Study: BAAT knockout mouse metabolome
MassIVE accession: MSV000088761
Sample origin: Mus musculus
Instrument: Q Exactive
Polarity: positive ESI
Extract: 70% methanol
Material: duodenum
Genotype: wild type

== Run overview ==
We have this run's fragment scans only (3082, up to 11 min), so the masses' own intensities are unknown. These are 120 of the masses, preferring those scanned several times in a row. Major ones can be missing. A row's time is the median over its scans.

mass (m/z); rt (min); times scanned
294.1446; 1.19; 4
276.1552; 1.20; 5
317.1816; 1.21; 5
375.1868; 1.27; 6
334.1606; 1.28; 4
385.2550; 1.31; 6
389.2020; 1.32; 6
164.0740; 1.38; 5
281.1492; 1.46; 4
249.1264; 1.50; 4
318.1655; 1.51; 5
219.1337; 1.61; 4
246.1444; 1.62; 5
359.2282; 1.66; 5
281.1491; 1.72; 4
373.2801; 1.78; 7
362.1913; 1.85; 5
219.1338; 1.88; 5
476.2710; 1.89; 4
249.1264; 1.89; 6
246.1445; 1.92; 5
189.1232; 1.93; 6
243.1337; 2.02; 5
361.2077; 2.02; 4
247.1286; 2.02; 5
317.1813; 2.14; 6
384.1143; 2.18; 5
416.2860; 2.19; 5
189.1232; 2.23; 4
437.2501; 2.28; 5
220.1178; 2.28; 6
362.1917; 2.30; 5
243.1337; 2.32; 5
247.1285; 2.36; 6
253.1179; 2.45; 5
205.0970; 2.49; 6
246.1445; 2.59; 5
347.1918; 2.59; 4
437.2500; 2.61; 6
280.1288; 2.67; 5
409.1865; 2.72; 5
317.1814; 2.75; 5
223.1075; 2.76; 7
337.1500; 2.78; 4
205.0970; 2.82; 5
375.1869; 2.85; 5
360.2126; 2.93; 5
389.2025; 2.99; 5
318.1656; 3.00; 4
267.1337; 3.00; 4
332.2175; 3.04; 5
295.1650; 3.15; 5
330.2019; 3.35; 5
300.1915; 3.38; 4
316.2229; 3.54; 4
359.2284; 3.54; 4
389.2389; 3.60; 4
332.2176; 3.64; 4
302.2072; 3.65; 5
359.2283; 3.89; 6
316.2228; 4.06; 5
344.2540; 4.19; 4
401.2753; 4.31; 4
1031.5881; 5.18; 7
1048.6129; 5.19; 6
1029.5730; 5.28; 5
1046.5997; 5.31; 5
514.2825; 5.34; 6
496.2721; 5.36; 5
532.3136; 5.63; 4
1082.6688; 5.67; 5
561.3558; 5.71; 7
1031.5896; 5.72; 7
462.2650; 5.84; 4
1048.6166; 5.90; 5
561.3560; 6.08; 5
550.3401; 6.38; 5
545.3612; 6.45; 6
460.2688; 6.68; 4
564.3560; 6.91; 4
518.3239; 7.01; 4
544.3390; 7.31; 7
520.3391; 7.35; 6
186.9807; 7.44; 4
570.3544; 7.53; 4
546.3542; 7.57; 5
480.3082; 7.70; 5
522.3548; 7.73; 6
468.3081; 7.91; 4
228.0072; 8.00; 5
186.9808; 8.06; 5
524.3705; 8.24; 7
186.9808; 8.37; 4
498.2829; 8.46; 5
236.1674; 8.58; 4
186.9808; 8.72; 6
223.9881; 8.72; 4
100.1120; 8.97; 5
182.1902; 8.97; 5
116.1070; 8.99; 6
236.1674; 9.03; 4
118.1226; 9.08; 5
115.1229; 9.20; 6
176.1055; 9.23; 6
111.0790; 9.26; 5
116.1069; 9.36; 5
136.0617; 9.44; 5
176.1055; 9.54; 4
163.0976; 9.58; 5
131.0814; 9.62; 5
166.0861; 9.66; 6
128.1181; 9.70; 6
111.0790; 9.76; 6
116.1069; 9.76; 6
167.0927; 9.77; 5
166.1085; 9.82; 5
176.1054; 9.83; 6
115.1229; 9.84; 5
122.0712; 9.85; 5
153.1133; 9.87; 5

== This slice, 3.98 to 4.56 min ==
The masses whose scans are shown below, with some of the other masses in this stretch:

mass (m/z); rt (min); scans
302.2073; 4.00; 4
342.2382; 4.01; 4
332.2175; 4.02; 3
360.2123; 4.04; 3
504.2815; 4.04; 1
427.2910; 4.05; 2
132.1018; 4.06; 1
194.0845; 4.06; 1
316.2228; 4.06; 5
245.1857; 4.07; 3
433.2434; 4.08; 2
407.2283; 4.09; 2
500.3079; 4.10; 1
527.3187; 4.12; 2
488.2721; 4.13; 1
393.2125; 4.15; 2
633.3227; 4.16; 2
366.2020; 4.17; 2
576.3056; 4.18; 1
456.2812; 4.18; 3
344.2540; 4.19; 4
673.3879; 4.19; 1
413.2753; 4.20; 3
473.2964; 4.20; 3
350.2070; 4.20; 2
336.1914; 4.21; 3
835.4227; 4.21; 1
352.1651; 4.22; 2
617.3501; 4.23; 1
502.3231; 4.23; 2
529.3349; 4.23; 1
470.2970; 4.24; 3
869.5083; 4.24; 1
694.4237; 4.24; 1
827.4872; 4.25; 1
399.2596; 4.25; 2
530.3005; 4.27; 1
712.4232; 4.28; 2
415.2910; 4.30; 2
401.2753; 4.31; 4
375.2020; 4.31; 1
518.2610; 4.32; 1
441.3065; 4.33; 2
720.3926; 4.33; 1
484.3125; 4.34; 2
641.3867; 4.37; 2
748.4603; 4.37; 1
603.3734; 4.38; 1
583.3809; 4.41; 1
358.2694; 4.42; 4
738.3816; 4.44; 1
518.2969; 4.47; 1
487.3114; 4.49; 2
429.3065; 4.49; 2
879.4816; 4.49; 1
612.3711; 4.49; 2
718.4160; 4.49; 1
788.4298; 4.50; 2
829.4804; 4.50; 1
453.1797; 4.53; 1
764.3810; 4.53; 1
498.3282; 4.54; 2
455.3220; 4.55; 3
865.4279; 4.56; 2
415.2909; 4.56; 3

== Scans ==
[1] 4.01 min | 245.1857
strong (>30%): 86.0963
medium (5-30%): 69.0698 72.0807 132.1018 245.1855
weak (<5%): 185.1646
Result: Neutral formula C12H24N2O3 ([M+H]+); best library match H-Leu-Ile-OH, SMILES CCC(C)C(NC(=O)C(N)CC(C)C)C(=O)O. Stereochemistry is not determined. Class: Carboxylic acids and derivatives.
Peak formulas, by exact mass:
m/z 69.0698 C5H9+ (C7H16N2O3 lost)
m/z 72.0807 C4H10N+ (C8H15NO3 lost)
m/z 86.0963 C5H12N+ (C7H13NO3 lost)
m/z 132.1018 C6H14NO2+ (C6H11NO lost)
m/z 185.1646 C10H21N2O+ (C2H4O2 lost)
m/z 245.1855 C12H25N2O3+ (precursor)

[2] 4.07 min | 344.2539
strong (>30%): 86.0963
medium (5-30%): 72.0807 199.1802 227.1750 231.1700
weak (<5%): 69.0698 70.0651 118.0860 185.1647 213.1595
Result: C17H34N3O4+; most likely C17H33N3O4 as [M+H]+. No structure assigned.
Chance of each structure for C17H33N3O4 [M+H]+:
Ile-Ile-Val, CCC(C)C(N)C(=O)NC(C(=O)NC(C(=O)O)C(C)C)C(C)CC: 18%
Leu-Ile-Val, CCC(C)C(NC(=O)C(N)CC(C)C)C(=O)NC(C(=O)O)C(C)C: 7%
Ile-Leu-Val, CCC(C)C(N)C(=O)NC(CC(C)C)C(=O)NC(C(=O)O)C(C)C: 7%
Leu-Leu-Val, CC(C)CC(N)C(=O)NC(CC(C)C)C(=O)NC(C(=O)O)C(C)C: 5%
other: 63%
Peak formulas, by exact mass:
m/z 69.0698 C5H9+
m/z 72.0807 C4H10N+
m/z 86.0963 C5H12N+
m/z 185.1647 C10H21N2O+ (C7H13NO3 lost)
m/z 199.1802 C11H23N2O+ (C6H11NO3 lost)
m/z 227.1750 C12H23N2O2+ (C5H11NO2 lost)
m/z 231.1700 C11H23N2O3+ (C6H11NO lost)

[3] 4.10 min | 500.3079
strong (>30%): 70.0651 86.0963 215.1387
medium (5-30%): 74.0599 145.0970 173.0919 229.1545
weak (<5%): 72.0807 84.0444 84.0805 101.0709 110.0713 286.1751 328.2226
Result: Best ion formula, uncertain: C23H42N5O7+. Another ion of the same compound would help confirm this.
Peak formulas, by exact mass:
m/z 70.0651 C4H8N+
m/z 72.0807 C4H10N+
m/z 74.0599 C3H8NO+
m/z 86.0963 C5H12N+
m/z 101.0709 C4H9N2O+
m/z 145.0970 C6H13N2O2+
m/z 173.0919 C7H13N2O3+
m/z 215.1387 C10H19N2O3+
m/z 229.1545 C11H21N2O3+

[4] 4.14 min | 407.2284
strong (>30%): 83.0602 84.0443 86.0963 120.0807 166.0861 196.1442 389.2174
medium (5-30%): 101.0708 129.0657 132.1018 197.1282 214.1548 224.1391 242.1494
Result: [M+H]+ of C20H30N4O5; a weak lead is Gln-Leu-Phe, CC(C)CC(NC(=O)C(N)CCC(N)=O)C(=O)NC(Cc1ccccc1)C(=O)O or something close to it. Class: Polypeptides.
Chance of each structure for C20H30N4O5 [M+H]+:
Gln-Leu-Phe, CC(C)CC(NC(=O)C(N)CCC(N)=O)C(=O)NC(Cc1ccccc1)C(=O)O: 22%
Gln-Ile-Phe, CCC(C)C(NC(=O)C(N)CCC(N)=O)C(=O)NC(Cc1ccccc1)C(=O)O: 7%
other: 71%
Peak formulas, by exact mass:
m/z 83.0602 C4H7N2+
m/z 84.0443 C4H6NO+
m/z 86.0963 C5H12N+
m/z 101.0708 C4H9N2O+
m/z 120.0807 C8H10N+
m/z 129.0657 C5H9N2O2+
m/z 132.1018 C6H14NO2+
m/z 166.0861 C9H12NO2+
m/z 196.1442 C10H18N3O+
m/z 197.1282 C10H17N2O2+
m/z 214.1548 C10H20N3O2+ (C10H11NO3 lost)
m/z 224.1391 C11H18N3O2+ (C9H13NO3 lost)
m/z 242.1494 C11H20N3O3+ (C9H11NO2 lost)
m/z 389.2174 C20H29N4O4+ (H2O lost)

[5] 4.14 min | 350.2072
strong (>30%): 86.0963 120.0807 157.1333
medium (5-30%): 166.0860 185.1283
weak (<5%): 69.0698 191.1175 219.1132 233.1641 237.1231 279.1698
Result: Likely Ile-Ala-Phe, CCC(C)C(N)C(=O)NC(C)C(=O)NC(Cc1ccccc1)C(=O)O or a close isomer (C18H27N3O4, [M+H]+).
Peak formulas, by exact mass:
m/z 69.0698 C5H9+
m/z 86.0963 C5H12N+
m/z 120.0807 C8H10N+
m/z 157.1333 C8H17N2O+ (C10H11NO3 lost)
m/z 166.0860 C9H12NO2+ (C9H16N2O2 lost)
m/z 185.1283 C9H17N2O2+ (C9H11NO2 lost)
m/z 191.1175 C11H15N2O+ (C7H13NO3 lost)

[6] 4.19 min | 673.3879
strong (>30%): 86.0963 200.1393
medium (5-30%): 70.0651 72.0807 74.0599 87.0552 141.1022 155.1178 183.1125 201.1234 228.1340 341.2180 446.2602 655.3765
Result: Small ions: 155.1178 C8H15N2O+, 141.1022 C7H13N2O+, 87.0552 C3H7N2O+, 86.0963 C5H12N+, 74.0599 C3H8NO+, 72.0807 C4H10N+, 70.0651 C4H8N+. Possible markers: 86.0963 (leucine or isoleucine immonium), 70.0651 (proline immonium).

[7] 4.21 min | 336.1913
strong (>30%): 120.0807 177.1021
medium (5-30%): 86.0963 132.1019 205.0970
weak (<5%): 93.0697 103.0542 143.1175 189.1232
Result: C17H26N3O4+; most likely C17H25N3O4 as [M+H]+. No structure assigned.
Chance of each structure for C17H25N3O4 [M+H]+:
Gly-Phe-Leu, CC(C)CC(NC(=O)C(Cc1ccccc1)NC(=O)CN)C(=O)O: 20%
Gly-Phe-Ile, CCC(C)C(NC(=O)C(Cc1ccccc1)NC(=O)CN)C(=O)O: 6%
Phe-Gly-Leu, CC(C)CC(NC(=O)CNC(=O)C(N)Cc1ccccc1)C(=O)O: 3%
other: 71%
Peak formulas, by exact mass:
m/z 86.0963 C5H12N+
m/z 120.0807 C8H10N+
m/z 132.1019 C6H14NO2+
m/z 177.1021 C10H13N2O+ (C7H13NO3 lost)
m/z 205.0970 C11H13N2O2+ (C6H13NO2 lost)

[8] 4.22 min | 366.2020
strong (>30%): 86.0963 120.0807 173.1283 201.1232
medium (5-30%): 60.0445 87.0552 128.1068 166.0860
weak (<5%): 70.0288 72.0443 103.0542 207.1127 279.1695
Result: [M+H]+ of C18H27N3O5; a weak lead is Ser-Leu-Phe, CC(C)CC(NC(=O)C(N)CO)C(=O)NC(Cc1ccccc1)C(=O)O or something close to it. Class: Polypeptides.
Chance of each structure for C18H27N3O5 [M+H]+:
Ser-Leu-Phe, CC(C)CC(NC(=O)C(N)CO)C(=O)NC(Cc1ccccc1)C(=O)O: 26%
Ser-Ile-Phe, CCC(C)C(NC(=O)C(N)CO)C(=O)NC(Cc1ccccc1)C(=O)O: 7%
other: 67%
Peak formulas, by exact mass:
m/z 60.0445 C2H6NO+
m/z 86.0963 C5H12N+
m/z 87.0552 C3H7N2O+
m/z 120.0807 C8H10N+
m/z 128.1068 C7H14NO+
m/z 166.0860 C9H12NO2+
m/z 173.1283 C8H17N2O2+ (C10H11NO3 lost)
m/z 201.1232 C9H17N2O3+ (C9H11NO2 lost)

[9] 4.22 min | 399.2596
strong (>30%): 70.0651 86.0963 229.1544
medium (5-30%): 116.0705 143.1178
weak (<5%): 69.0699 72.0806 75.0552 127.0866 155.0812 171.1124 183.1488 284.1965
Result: [M+H]+ of C19H34N4O5; a weak lead is CCC(C)C(NC(=O)C1CCCN1C(=O)C(NC(=O)C(C)N)C(C)C)C(=O)O or something close to it.
Chance of each structure for C19H34N4O5 [M+H]+:
CCC(C)C(NC(=O)C1CCCN1C(=O)C(NC(=O)C(C)N)C(C)C)C(=O)O: 36%
CC(C)CC(NC(=O)C1CCCN1C(=O)C(NC(=O)C(C)N)C(C)C)C(=O)O (in silico): 3%
other: 61%
Peak formulas, by exact mass:
m/z 70.0651 C4H8N+
m/z 86.0963 C5H12N+
m/z 116.0705 C5H10NO2+
m/z 143.1178 C7H15N2O+
m/z 171.1124 C8H15N2O2+
m/z 229.1544 C11H21N2O3+ (C8H14N2O2 lost)

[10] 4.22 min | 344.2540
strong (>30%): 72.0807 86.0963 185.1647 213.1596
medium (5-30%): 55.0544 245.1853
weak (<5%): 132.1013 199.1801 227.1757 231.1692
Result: C17H34N3O4+; most likely C17H33N3O4 as [M+H]+. No structure assigned. Class: Polypeptides.
Chance of each structure for C17H33N3O4 [M+H]+:
Val-Ile-Ile, CCC(C)C(NC(=O)C(NC(=O)C(N)C(C)C)C(C)CC)C(=O)O: 6%
Val-Ile-Leu, CCC(C)C(NC(=O)C(N)C(C)C)C(=O)NC(CC(C)C)C(=O)O: 4%
Val-Leu-Ile, CCC(C)C(NC(=O)C(CC(C)C)NC(=O)C(N)C(C)C)C(=O)O: 3%
other: 87%
Peak formulas, by exact mass:
m/z 55.0544 C4H7+
m/z 72.0807 C4H10N+
m/z 86.0963 C5H12N+
m/z 185.1647 C10H21N2O+ (C7H13NO3 lost)
m/z 213.1596 C11H21N2O2+ (C6H13NO2 lost)
m/z 245.1853 C12H25N2O3+ (C5H9NO lost)

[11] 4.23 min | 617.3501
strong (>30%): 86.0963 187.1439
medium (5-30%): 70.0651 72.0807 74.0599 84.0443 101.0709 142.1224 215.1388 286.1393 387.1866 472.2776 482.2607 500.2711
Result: Best ion formula, uncertain: C27H49N6O10+.
Peak formulas, by exact mass:
m/z 70.0651 C4H8N+
m/z 72.0807 C4H10N+
m/z 74.0599 C3H8NO+
m/z 84.0443 C4H6NO+
m/z 86.0963 C5H12N+
m/z 101.0709 C4H9N2O+
m/z 142.1224 C8H16NO+
m/z 187.1439 C9H19N2O2+
m/z 215.1388 C10H19N2O3+
m/z 286.1393 C12H20N3O5+
m/z 387.1866 C16H27N4O7+
m/z 482.2607 C22H36N5O7+ (C5H13NO3 lost)
m/z 500.2711 C22H38N5O8+ (C5H11NO2 lost)

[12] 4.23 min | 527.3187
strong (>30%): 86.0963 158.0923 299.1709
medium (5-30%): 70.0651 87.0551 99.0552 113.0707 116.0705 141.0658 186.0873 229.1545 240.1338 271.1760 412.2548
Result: This mass peaks at the same time as that of scan 1, and together they fit one molecule, C12H24N2O3, as [M+H]+ there and [2M+K]+ here. Without that clue: C24H43N6O7+; most likely C24H42N6O7 as [M+H]+. No structure assigned. Class: Polypeptides.
Peak formulas, by exact mass:
m/z 70.0651 C4H8N+
m/z 86.0963 C5H12N+
m/z 87.0551 C3H7N2O+
m/z 99.0552 C4H7N2O+
m/z 113.0707 C5H9N2O+
m/z 116.0705 C5H10NO2+
m/z 141.0658 C6H9N2O2+
m/z 158.0923 C6H12N3O2+
m/z 186.0873 C7H12N3O3+
m/z 229.1545 C11H21N2O3+
m/z 240.1338 C11H18N3O3+
m/z 271.1760 C12H23N4O3+
m/z 299.1709 C13H23N4O4+
m/z 412.2548 C19H34N5O5+ (C5H9NO2 lost)

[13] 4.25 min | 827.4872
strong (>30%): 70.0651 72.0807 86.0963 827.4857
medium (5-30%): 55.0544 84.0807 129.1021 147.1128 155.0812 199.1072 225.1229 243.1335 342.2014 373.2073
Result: Small ions: 155.0812 C7H11N2O2+, 147.1128 C6H15N2O2+, 129.1021 C6H13N2O+, 86.0963 C5H12N+, 84.0807 C5H10N+, 72.0807 C4H10N+, 70.0651 C4H8N+, 55.0544 C4H7+. Possible markers: 86.0963 (leucine or isoleucine immonium), 70.0651 (proline immonium).

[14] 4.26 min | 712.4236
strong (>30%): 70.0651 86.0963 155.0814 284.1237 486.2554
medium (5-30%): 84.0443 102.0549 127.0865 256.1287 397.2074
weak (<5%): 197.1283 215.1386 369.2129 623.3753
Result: C33H58N7O10+; most likely C33H57N7O10 as [M+H]+. No structure assigned.
Peak formulas, by exact mass:
m/z 70.0651 C4H8N+
m/z 84.0443 C4H6NO+
m/z 86.0963 C5H12N+
m/z 102.0549 C4H8NO2+
m/z 127.0865 C6H11N2O+
m/z 155.0814 C7H11N2O2+
m/z 197.1283 C10H17N2O2+
m/z 215.1386 C10H19N2O3+
m/z 256.1287 C11H18N3O4+
m/z 284.1237 C12H18N3O5+
m/z 486.2554 C21H36N5O8+

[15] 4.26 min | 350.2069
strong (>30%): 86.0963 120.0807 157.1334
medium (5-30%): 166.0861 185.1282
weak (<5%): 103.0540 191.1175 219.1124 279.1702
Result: Likely Ile-Ala-Phe, CCC(C)C(N)C(=O)NC(C)C(=O)NC(Cc1ccccc1)C(=O)O or a close isomer (C18H27N3O4, [M+H]+). Class: Polypeptides.
Peak formulas, by exact mass:
m/z 86.0963 C5H12N+
m/z 120.0807 C8H10N+
m/z 157.1334 C8H17N2O+ (C10H11NO3 lost)
m/z 166.0861 C9H12NO2+ (C9H16N2O2 lost)
m/z 185.1282 C9H17N2O2+ (C9H11NO2 lost)

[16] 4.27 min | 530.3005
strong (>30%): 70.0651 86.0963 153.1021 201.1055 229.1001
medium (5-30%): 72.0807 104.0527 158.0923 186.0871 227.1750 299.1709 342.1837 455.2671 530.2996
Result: C24H44N5O6S+; most likely C24H43N5O6S as [M+H]+. No structure assigned.
Chance of each structure for C24H43N5O6S [M+H]+:
CCC(C)C(N)C(=O)N1CCCC1C(=O)NC(CCSC)C(=O)NCC(=O)NC(CC(C)C)C(=O)O (in silico): 7%
CCC(C)C(N)C(=O)NC(C)C(=O)N1CCCC1C(=O)NC(CCSC)C(=O)NC(C(=O)O)C(C)C (in silico): 5%
other: 88%
Peak formulas, by exact mass:
m/z 70.0651 C4H8N+
m/z 72.0807 C4H10N+
m/z 86.0963 C5H12N+
m/z 104.0527 C4H10NS+
m/z 153.1021 C8H13N2O+
m/z 158.0923 C6H12N3O2+
m/z 186.0871 C7H12N3O3+
m/z 201.1055 C9H17N2OS+
m/z 227.1750 C12H23N2O2+
m/z 299.1709 C13H23N4O4+
m/z 342.1837 C16H28N3O3S+ (C8H16N2O3 lost)
m/z 455.2671 C22H39N4O4S+ (C2H5NO2 lost)
m/z 530.2996 C24H44N5O6S+ (precursor)

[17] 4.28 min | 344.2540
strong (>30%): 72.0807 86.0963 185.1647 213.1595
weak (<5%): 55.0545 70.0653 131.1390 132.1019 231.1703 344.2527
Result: C17H34N3O4+; most likely C17H33N3O4 as [M+H]+. No structure assigned. Class: Polypeptides.
Chance of each structure for C17H33N3O4 [M+H]+:
Val-Ile-Ile, CCC(C)C(NC(=O)C(NC(=O)C(N)C(C)C)C(C)CC)C(=O)O: 6%
Val-Ile-Leu, CCC(C)C(NC(=O)C(N)C(C)C)C(=O)NC(CC(C)C)C(=O)O: 4%
Val-Leu-Ile, CCC(C)C(NC(=O)C(CC(C)C)NC(=O)C(N)C(C)C)C(=O)O: 3%
other: 87%
Peak formulas, by exact mass:
m/z 55.0545 C4H7+
m/z 72.0807 C4H10N+
m/z 86.0963 C5H12N+
m/z 185.1647 C10H21N2O+ (C7H13NO3 lost)
m/z 213.1595 C11H21N2O2+ (C6H13NO2 lost)
m/z 231.1703 C11H23N2O3+ (C6H11NO lost)
m/z 344.2527 C17H34N3O4+ (precursor)

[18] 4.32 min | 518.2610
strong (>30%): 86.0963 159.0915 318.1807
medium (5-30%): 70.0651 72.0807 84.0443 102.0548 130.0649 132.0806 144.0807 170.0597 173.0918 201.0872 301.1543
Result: Best ion formula, uncertain: C25H36N5O7+. Another ion of the same compound would help confirm this.
Peak formulas, by exact mass:
m/z 70.0651 C4H8N+
m/z 72.0807 C4H10N+
m/z 84.0443 C4H6NO+
m/z 86.0963 C5H12N+
m/z 102.0548 C4H8NO2+
m/z 130.0649 C9H8N+
m/z 132.0806 C9H10N+
m/z 144.0807 C10H10N+
m/z 159.0915 C10H11N2+
m/z 170.0597 C11H8NO+
m/z 173.0918 C7H13N2O3+
m/z 201.0872 C8H13N2O4+
m/z 301.1543 C17H21N2O3+
m/z 318.1807 C17H24N3O3+

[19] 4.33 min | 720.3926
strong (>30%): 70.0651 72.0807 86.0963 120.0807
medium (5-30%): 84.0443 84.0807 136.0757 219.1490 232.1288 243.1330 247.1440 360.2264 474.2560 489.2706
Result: C34H54N7O10+; most likely C34H53N7O10 as [M+H]+. No structure assigned.
Chance of each structure for C34H53N7O10 [M+H]+:
CC(C)CC(NC(=O)C(Cc1ccccc1)NC(=O)C(N)C(C)C)C(=O)NC(CCC(=O)O)C(=O)NC(CC(N)=O)C(=O)NC(C(=O)O)C(C)C (in silico): 15%
other: 85%
Peak formulas, by exact mass:
m/z 70.0651 C4H8N+
m/z 72.0807 C4H10N+
m/z 84.0443 C4H6NO+
m/z 84.0807 C5H10N+
m/z 86.0963 C5H12N+
m/z 120.0807 C8H10N+
m/z 136.0757 C8H10NO+
m/z 219.1490 C13H19N2O+
m/z 232.1288 C9H18N3O4+
m/z 243.1330 C11H19N2O4+
m/z 247.1440 C14H19N2O2+
m/z 474.2560 C20H36N5O8+

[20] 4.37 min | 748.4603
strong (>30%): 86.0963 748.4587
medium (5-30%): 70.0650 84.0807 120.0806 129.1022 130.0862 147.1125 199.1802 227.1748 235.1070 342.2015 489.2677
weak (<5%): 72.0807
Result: Small ions: 147.1125 C6H15N2O2+, 130.0862 C6H12NO2+, 129.1022 C6H13N2O+, 120.0806 C8H10N+, 86.0963 C5H12N+, 84.0807 C5H10N+, 70.0650 C4H8N+. Possible markers: 120.0806 (phenylalanine immonium), 86.0963 (leucine or isoleucine immonium), 70.0650 (proline immonium).

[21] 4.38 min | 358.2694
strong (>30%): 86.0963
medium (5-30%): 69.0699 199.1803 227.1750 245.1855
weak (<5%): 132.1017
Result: C18H36N3O4+; most likely C18H35N3O4 as [M+H]+. No structure assigned.
Chance of each structure for C18H35N3O4 [M+H]+:
Leu-leu-leu, CC(C)CC(N)C(=O)NC(CC(C)C)C(=O)NC(CC(C)C)C(=O)O: 15%
Ile-Ile-Ile, CCC(C)C(N)C(=O)NC(C(=O)NC(C(=O)O)C(C)CC)C(C)CC: 4%
other: 81%
Peak formulas, by exact mass:
m/z 69.0699 C5H9+
m/z 86.0963 C5H12N+
m/z 199.1803 C11H23N2O+ (C7H13NO3 lost)
m/z 227.1750 C12H23N2O2+ (C6H13NO2 lost)
m/z 245.1855 C12H25N2O3+ (C6H11NO lost)

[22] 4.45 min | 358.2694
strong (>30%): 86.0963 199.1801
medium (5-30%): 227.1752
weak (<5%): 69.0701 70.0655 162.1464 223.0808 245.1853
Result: C18H36N3O4+; most likely C18H35N3O4 as [M+H]+. No structure assigned.
Chance of each structure for C18H35N3O4 [M+H]+:
Leu-leu-leu, CC(C)CC(N)C(=O)NC(CC(C)C)C(=O)NC(CC(C)C)C(=O)O: 15%
Ile-Ile-Ile, CCC(C)C(N)C(=O)NC(C(=O)NC(C(=O)O)C(C)CC)C(C)CC: 4%
other: 81%
Peak formulas, by exact mass:
m/z 69.0701 C5H9+
m/z 86.0963 C5H12N+
m/z 199.1801 C11H23N2O+ (C7H13NO3 lost)
m/z 227.1752 C12H23N2O2+ (C6H13NO2 lost)

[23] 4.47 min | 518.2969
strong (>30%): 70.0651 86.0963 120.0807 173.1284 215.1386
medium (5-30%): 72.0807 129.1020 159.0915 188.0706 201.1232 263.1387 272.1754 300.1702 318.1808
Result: C26H40N5O6+; most likely C26H39N5O6 as [M+H]+. No structure assigned.
Peak formulas, by exact mass:
m/z 70.0651 C4H8N+
m/z 72.0807 C4H10N+
m/z 86.0963 C5H12N+
m/z 120.0807 C8H10N+
m/z 129.1020 C6H13N2O+
m/z 159.0915 C10H11N2+
m/z 173.1284 C8H17N2O2+
m/z 188.0706 C11H10NO2+
m/z 201.1232 C9H17N2O3+
m/z 215.1386 C10H19N2O3+
m/z 263.1387 C14H19N2O3+
m/z 272.1754 C16H22N3O+
m/z 300.1702 C17H22N3O2+
m/z 318.1808 C17H24N3O3+

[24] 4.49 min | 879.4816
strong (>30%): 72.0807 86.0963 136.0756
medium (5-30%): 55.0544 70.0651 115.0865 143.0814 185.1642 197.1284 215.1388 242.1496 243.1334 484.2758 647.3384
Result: Best ion formula, uncertain: C41H67N8O13+.
Peak formulas, by exact mass:
m/z 55.0544 C4H7+
m/z 70.0651 C4H8N+
m/z 72.0807 C4H10N+
m/z 86.0963 C5H12N+
m/z 115.0865 C5H11N2O+
m/z 136.0756 C8H10NO+
m/z 143.0814 C6H11N2O2+
m/z 185.1642 C10H21N2O+
m/z 197.1284 C10H17N2O2+
m/z 215.1388 C10H19N2O3+
m/z 242.1496 C11H20N3O3+
m/z 243.1334 C11H19N2O4+

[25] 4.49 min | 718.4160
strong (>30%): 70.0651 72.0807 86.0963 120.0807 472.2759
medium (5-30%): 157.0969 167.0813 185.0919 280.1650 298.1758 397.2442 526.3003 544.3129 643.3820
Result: C35H56N7O9+; most likely C35H55N7O9 as [M+H]+. No structure assigned.
Peak formulas, by exact mass:
m/z 70.0651 C4H8N+
m/z 72.0807 C4H10N+
m/z 86.0963 C5H12N+
m/z 120.0807 C8H10N+
m/z 157.0969 C7H13N2O2+
m/z 167.0813 C8H11N2O2+
m/z 185.0919 C8H13N2O3+
m/z 280.1650 C14H22N3O3+
m/z 298.1758 C14H24N3O4+
m/z 472.2759 C21H38N5O7+
m/z 544.3129 C28H42N5O6+ (C7H14N2O3 lost)

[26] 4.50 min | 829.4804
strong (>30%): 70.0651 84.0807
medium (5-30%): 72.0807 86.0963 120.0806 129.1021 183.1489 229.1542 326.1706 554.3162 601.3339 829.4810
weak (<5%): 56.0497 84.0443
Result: Small ions: 129.1021 C6H13N2O+, 120.0806 C8H10N+, 86.0963 C5H12N+, 84.0807 C5H10N+, 72.0807 C4H10N+, 70.0651 C4H8N+. Possible markers: 86.0963 (leucine or isoleucine immonium), 84.0807 (lysine or pipecolate immonium), 70.0651 (proline immonium).

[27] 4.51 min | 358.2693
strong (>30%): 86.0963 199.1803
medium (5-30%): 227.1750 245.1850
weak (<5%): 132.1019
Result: C18H36N3O4+; most likely C18H35N3O4 as [M+H]+. No structure assigned.
Chance of each structure for C18H35N3O4 [M+H]+:
Leu-leu-leu, CC(C)CC(N)C(=O)NC(CC(C)C)C(=O)NC(CC(C)C)C(=O)O: 15%
Ile-Ile-Ile, CCC(C)C(N)C(=O)NC(C(=O)NC(C(=O)O)C(C)CC)C(C)CC: 4%
other: 81%
Peak formulas, by exact mass:
m/z 86.0963 C5H12N+
m/z 199.1803 C11H23N2O+ (C7H13NO3 lost)
m/z 227.1750 C12H23N2O2+ (C6H13NO2 lost)
m/z 245.1850 C12H25N2O3+ (C6H11NO lost)

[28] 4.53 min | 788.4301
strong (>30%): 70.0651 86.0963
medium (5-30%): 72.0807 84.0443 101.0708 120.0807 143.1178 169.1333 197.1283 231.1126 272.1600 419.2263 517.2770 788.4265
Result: C37H58N9O10+; most likely C37H57N9O10 as [M+H]+. No structure assigned.
Peak formulas, by exact mass:
m/z 70.0651 C4H8N+
m/z 72.0807 C4H10N+
m/z 84.0443 C4H6NO+
m/z 86.0963 C5H12N+
m/z 101.0708 C4H9N2O+
m/z 120.0807 C8H10N+
m/z 143.1178 C7H15N2O+
m/z 169.1333 C9H17N2O+
m/z 197.1283 C10H17N2O2+
m/z 231.1126 C13H15N2O2+
m/z 272.1600 C12H22N3O4+
m/z 419.2263 C20H35O9+
m/z 788.4265 C37H58N9O10+ (precursor)

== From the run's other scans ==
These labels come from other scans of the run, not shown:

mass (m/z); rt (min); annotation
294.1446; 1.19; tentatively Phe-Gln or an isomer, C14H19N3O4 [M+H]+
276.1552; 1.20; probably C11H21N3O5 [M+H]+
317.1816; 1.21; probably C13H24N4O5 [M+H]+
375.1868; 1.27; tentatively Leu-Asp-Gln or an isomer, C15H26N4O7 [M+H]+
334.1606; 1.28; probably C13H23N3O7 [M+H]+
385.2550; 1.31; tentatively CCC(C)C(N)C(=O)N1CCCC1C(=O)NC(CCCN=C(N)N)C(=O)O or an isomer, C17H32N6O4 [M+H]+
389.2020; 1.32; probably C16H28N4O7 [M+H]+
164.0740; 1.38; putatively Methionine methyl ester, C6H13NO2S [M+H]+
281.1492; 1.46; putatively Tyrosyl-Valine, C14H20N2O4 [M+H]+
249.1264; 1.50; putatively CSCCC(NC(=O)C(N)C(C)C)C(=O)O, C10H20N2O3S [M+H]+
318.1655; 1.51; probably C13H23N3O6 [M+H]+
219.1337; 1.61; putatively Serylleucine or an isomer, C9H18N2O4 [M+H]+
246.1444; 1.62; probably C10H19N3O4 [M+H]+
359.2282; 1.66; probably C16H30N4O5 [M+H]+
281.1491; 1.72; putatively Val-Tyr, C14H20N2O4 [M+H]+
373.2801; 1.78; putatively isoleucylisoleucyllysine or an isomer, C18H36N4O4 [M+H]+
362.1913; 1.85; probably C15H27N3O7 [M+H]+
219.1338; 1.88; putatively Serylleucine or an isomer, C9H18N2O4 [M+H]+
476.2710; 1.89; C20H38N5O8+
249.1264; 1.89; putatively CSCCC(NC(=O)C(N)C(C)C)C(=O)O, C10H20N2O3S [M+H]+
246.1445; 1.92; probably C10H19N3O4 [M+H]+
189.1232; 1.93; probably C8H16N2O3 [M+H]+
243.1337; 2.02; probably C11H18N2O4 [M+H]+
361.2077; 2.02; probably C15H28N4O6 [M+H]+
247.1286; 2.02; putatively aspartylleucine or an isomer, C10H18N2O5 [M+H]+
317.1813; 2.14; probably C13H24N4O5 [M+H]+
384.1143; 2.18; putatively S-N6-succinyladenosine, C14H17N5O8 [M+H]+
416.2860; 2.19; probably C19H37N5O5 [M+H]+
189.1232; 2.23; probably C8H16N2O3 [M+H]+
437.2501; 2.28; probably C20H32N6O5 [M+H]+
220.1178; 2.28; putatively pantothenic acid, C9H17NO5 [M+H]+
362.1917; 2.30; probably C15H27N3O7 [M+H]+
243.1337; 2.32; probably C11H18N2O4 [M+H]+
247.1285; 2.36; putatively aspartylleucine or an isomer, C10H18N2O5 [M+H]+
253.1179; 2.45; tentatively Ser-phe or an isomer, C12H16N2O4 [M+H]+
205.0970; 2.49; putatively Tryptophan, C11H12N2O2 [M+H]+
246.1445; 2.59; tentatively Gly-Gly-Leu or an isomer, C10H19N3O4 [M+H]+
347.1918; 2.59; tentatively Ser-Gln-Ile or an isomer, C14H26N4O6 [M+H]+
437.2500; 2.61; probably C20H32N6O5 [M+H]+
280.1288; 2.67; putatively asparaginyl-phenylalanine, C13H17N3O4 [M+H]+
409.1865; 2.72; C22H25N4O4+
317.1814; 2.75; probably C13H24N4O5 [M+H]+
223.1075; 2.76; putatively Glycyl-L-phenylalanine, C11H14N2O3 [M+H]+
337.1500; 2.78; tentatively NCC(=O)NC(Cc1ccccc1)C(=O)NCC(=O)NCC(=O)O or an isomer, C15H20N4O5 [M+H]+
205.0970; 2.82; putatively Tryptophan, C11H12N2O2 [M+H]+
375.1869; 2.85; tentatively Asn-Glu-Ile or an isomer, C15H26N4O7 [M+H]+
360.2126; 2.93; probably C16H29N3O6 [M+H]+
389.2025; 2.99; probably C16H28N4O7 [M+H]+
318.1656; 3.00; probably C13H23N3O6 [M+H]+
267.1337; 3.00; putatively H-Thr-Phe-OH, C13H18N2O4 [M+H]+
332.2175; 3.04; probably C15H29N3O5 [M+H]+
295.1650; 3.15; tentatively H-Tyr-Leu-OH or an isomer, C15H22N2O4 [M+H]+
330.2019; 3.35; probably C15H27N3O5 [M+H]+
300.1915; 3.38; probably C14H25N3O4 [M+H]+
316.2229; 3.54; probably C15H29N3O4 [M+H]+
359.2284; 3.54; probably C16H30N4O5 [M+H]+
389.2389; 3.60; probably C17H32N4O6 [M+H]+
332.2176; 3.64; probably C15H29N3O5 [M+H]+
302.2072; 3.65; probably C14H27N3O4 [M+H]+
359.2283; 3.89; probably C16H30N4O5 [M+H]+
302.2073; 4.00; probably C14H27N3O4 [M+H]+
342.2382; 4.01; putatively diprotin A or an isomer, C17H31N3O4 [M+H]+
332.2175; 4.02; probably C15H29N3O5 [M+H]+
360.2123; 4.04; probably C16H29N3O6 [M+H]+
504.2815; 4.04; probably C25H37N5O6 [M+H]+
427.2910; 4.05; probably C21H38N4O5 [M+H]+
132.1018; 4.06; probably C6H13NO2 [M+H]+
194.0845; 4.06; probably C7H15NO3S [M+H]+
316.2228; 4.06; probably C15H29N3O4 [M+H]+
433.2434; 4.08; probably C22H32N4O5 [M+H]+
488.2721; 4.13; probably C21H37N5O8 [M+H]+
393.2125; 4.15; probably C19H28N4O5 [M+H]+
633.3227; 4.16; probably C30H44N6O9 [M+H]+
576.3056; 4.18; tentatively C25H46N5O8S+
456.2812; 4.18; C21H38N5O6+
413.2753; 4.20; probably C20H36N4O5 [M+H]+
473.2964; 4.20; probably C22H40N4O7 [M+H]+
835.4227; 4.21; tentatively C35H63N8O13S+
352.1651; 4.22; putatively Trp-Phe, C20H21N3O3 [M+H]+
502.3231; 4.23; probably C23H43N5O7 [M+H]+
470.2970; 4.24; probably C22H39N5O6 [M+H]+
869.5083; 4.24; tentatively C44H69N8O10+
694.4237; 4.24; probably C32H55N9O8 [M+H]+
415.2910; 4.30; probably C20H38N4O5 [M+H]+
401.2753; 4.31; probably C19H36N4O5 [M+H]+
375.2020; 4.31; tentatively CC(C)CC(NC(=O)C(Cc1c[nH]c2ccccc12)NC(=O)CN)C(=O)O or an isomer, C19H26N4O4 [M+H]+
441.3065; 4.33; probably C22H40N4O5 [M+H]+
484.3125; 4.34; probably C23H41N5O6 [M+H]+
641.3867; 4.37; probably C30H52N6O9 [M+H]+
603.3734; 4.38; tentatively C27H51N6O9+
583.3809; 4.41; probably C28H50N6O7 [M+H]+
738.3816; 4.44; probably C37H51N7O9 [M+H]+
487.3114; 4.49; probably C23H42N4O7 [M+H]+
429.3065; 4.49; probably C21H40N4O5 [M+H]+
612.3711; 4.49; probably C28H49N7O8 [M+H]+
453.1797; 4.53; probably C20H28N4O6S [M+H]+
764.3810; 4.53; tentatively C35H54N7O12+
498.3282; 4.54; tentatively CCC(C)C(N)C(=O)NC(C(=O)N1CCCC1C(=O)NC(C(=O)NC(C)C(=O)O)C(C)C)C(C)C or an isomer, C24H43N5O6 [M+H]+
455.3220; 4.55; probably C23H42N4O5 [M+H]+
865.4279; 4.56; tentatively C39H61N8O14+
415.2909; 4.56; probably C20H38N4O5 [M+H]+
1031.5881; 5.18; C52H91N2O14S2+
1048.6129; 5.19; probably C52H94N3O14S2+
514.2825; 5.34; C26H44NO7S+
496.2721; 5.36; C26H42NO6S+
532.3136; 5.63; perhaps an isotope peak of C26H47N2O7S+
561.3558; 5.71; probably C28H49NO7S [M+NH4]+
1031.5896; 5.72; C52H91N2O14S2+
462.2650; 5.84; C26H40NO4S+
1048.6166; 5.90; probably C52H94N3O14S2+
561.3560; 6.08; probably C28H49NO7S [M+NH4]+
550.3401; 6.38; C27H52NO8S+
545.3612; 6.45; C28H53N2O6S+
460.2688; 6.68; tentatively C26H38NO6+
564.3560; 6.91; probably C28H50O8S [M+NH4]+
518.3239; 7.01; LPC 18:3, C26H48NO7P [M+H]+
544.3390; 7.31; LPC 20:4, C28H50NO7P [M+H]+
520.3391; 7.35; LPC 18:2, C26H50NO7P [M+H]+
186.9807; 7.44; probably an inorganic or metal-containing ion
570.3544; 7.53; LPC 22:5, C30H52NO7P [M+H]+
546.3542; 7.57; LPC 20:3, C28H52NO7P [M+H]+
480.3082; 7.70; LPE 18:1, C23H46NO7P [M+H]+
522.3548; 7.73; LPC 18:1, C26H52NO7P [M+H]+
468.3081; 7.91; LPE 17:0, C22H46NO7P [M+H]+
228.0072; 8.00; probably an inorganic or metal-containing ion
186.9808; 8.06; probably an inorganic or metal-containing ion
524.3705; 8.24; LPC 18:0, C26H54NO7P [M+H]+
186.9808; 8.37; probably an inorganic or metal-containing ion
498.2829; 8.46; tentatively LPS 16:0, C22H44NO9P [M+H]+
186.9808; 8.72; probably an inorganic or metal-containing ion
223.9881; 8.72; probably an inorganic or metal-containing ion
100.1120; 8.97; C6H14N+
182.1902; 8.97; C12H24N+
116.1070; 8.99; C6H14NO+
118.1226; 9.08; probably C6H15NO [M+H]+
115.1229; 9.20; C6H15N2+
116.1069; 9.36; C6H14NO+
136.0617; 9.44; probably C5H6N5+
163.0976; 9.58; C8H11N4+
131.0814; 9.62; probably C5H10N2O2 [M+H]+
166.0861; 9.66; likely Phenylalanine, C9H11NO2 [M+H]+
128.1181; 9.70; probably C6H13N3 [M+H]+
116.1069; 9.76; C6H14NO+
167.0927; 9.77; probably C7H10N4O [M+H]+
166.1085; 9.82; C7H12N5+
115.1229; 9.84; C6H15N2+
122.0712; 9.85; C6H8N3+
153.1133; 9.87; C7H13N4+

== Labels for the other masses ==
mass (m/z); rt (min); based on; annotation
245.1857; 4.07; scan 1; putatively H-Leu-Ile-OH or an isomer, C12H24N2O3 [M+H]+
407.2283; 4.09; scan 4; tentatively Gln-Leu-Phe or an isomer, C20H30N4O5 [M+H]+
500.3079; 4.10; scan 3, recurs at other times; tentatively C23H42N5O7+ (perhaps background, or a peak's tail)
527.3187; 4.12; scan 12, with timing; probably C24H42N6O7 [M+H]+, though it may just be [2M+K]+ of the molecule that gives 245.1857 (putatively H-Leu-Ile-OH or an isomer)
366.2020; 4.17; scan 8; tentatively Ser-Leu-Phe or an isomer, C18H27N3O5 [M+H]+
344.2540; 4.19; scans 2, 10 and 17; probably C17H33N3O4 [M+H]+
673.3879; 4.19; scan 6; no label
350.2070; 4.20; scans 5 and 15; likely Ile-Ala-Phe or an isomer, C18H27N3O4 [M+H]+
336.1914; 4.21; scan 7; probably C17H25N3O4 [M+H]+
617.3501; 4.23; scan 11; tentatively C27H49N6O10+
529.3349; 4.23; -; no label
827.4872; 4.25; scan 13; no label
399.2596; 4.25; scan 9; tentatively CCC(C)C(NC(=O)C1CCCN1C(=O)C(NC(=O)C(C)N)C(C)C)C(=O)O or an isomer, C19H34N4O5 [M+H]+
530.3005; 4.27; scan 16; probably C24H43N5O6S [M+H]+
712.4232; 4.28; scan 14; probably C33H57N7O10 [M+H]+
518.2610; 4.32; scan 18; tentatively C25H36N5O7+
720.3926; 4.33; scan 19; probably C34H53N7O10 [M+H]+
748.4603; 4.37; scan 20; no label
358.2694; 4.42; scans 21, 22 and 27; probably C18H35N3O4 [M+H]+
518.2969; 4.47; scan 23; probably C26H39N5O6 [M+H]+
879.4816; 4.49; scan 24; tentatively C41H67N8O13+
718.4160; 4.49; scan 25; probably C35H55N7O9 [M+H]+
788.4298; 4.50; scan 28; probably C37H57N9O10 [M+H]+
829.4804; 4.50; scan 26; no label
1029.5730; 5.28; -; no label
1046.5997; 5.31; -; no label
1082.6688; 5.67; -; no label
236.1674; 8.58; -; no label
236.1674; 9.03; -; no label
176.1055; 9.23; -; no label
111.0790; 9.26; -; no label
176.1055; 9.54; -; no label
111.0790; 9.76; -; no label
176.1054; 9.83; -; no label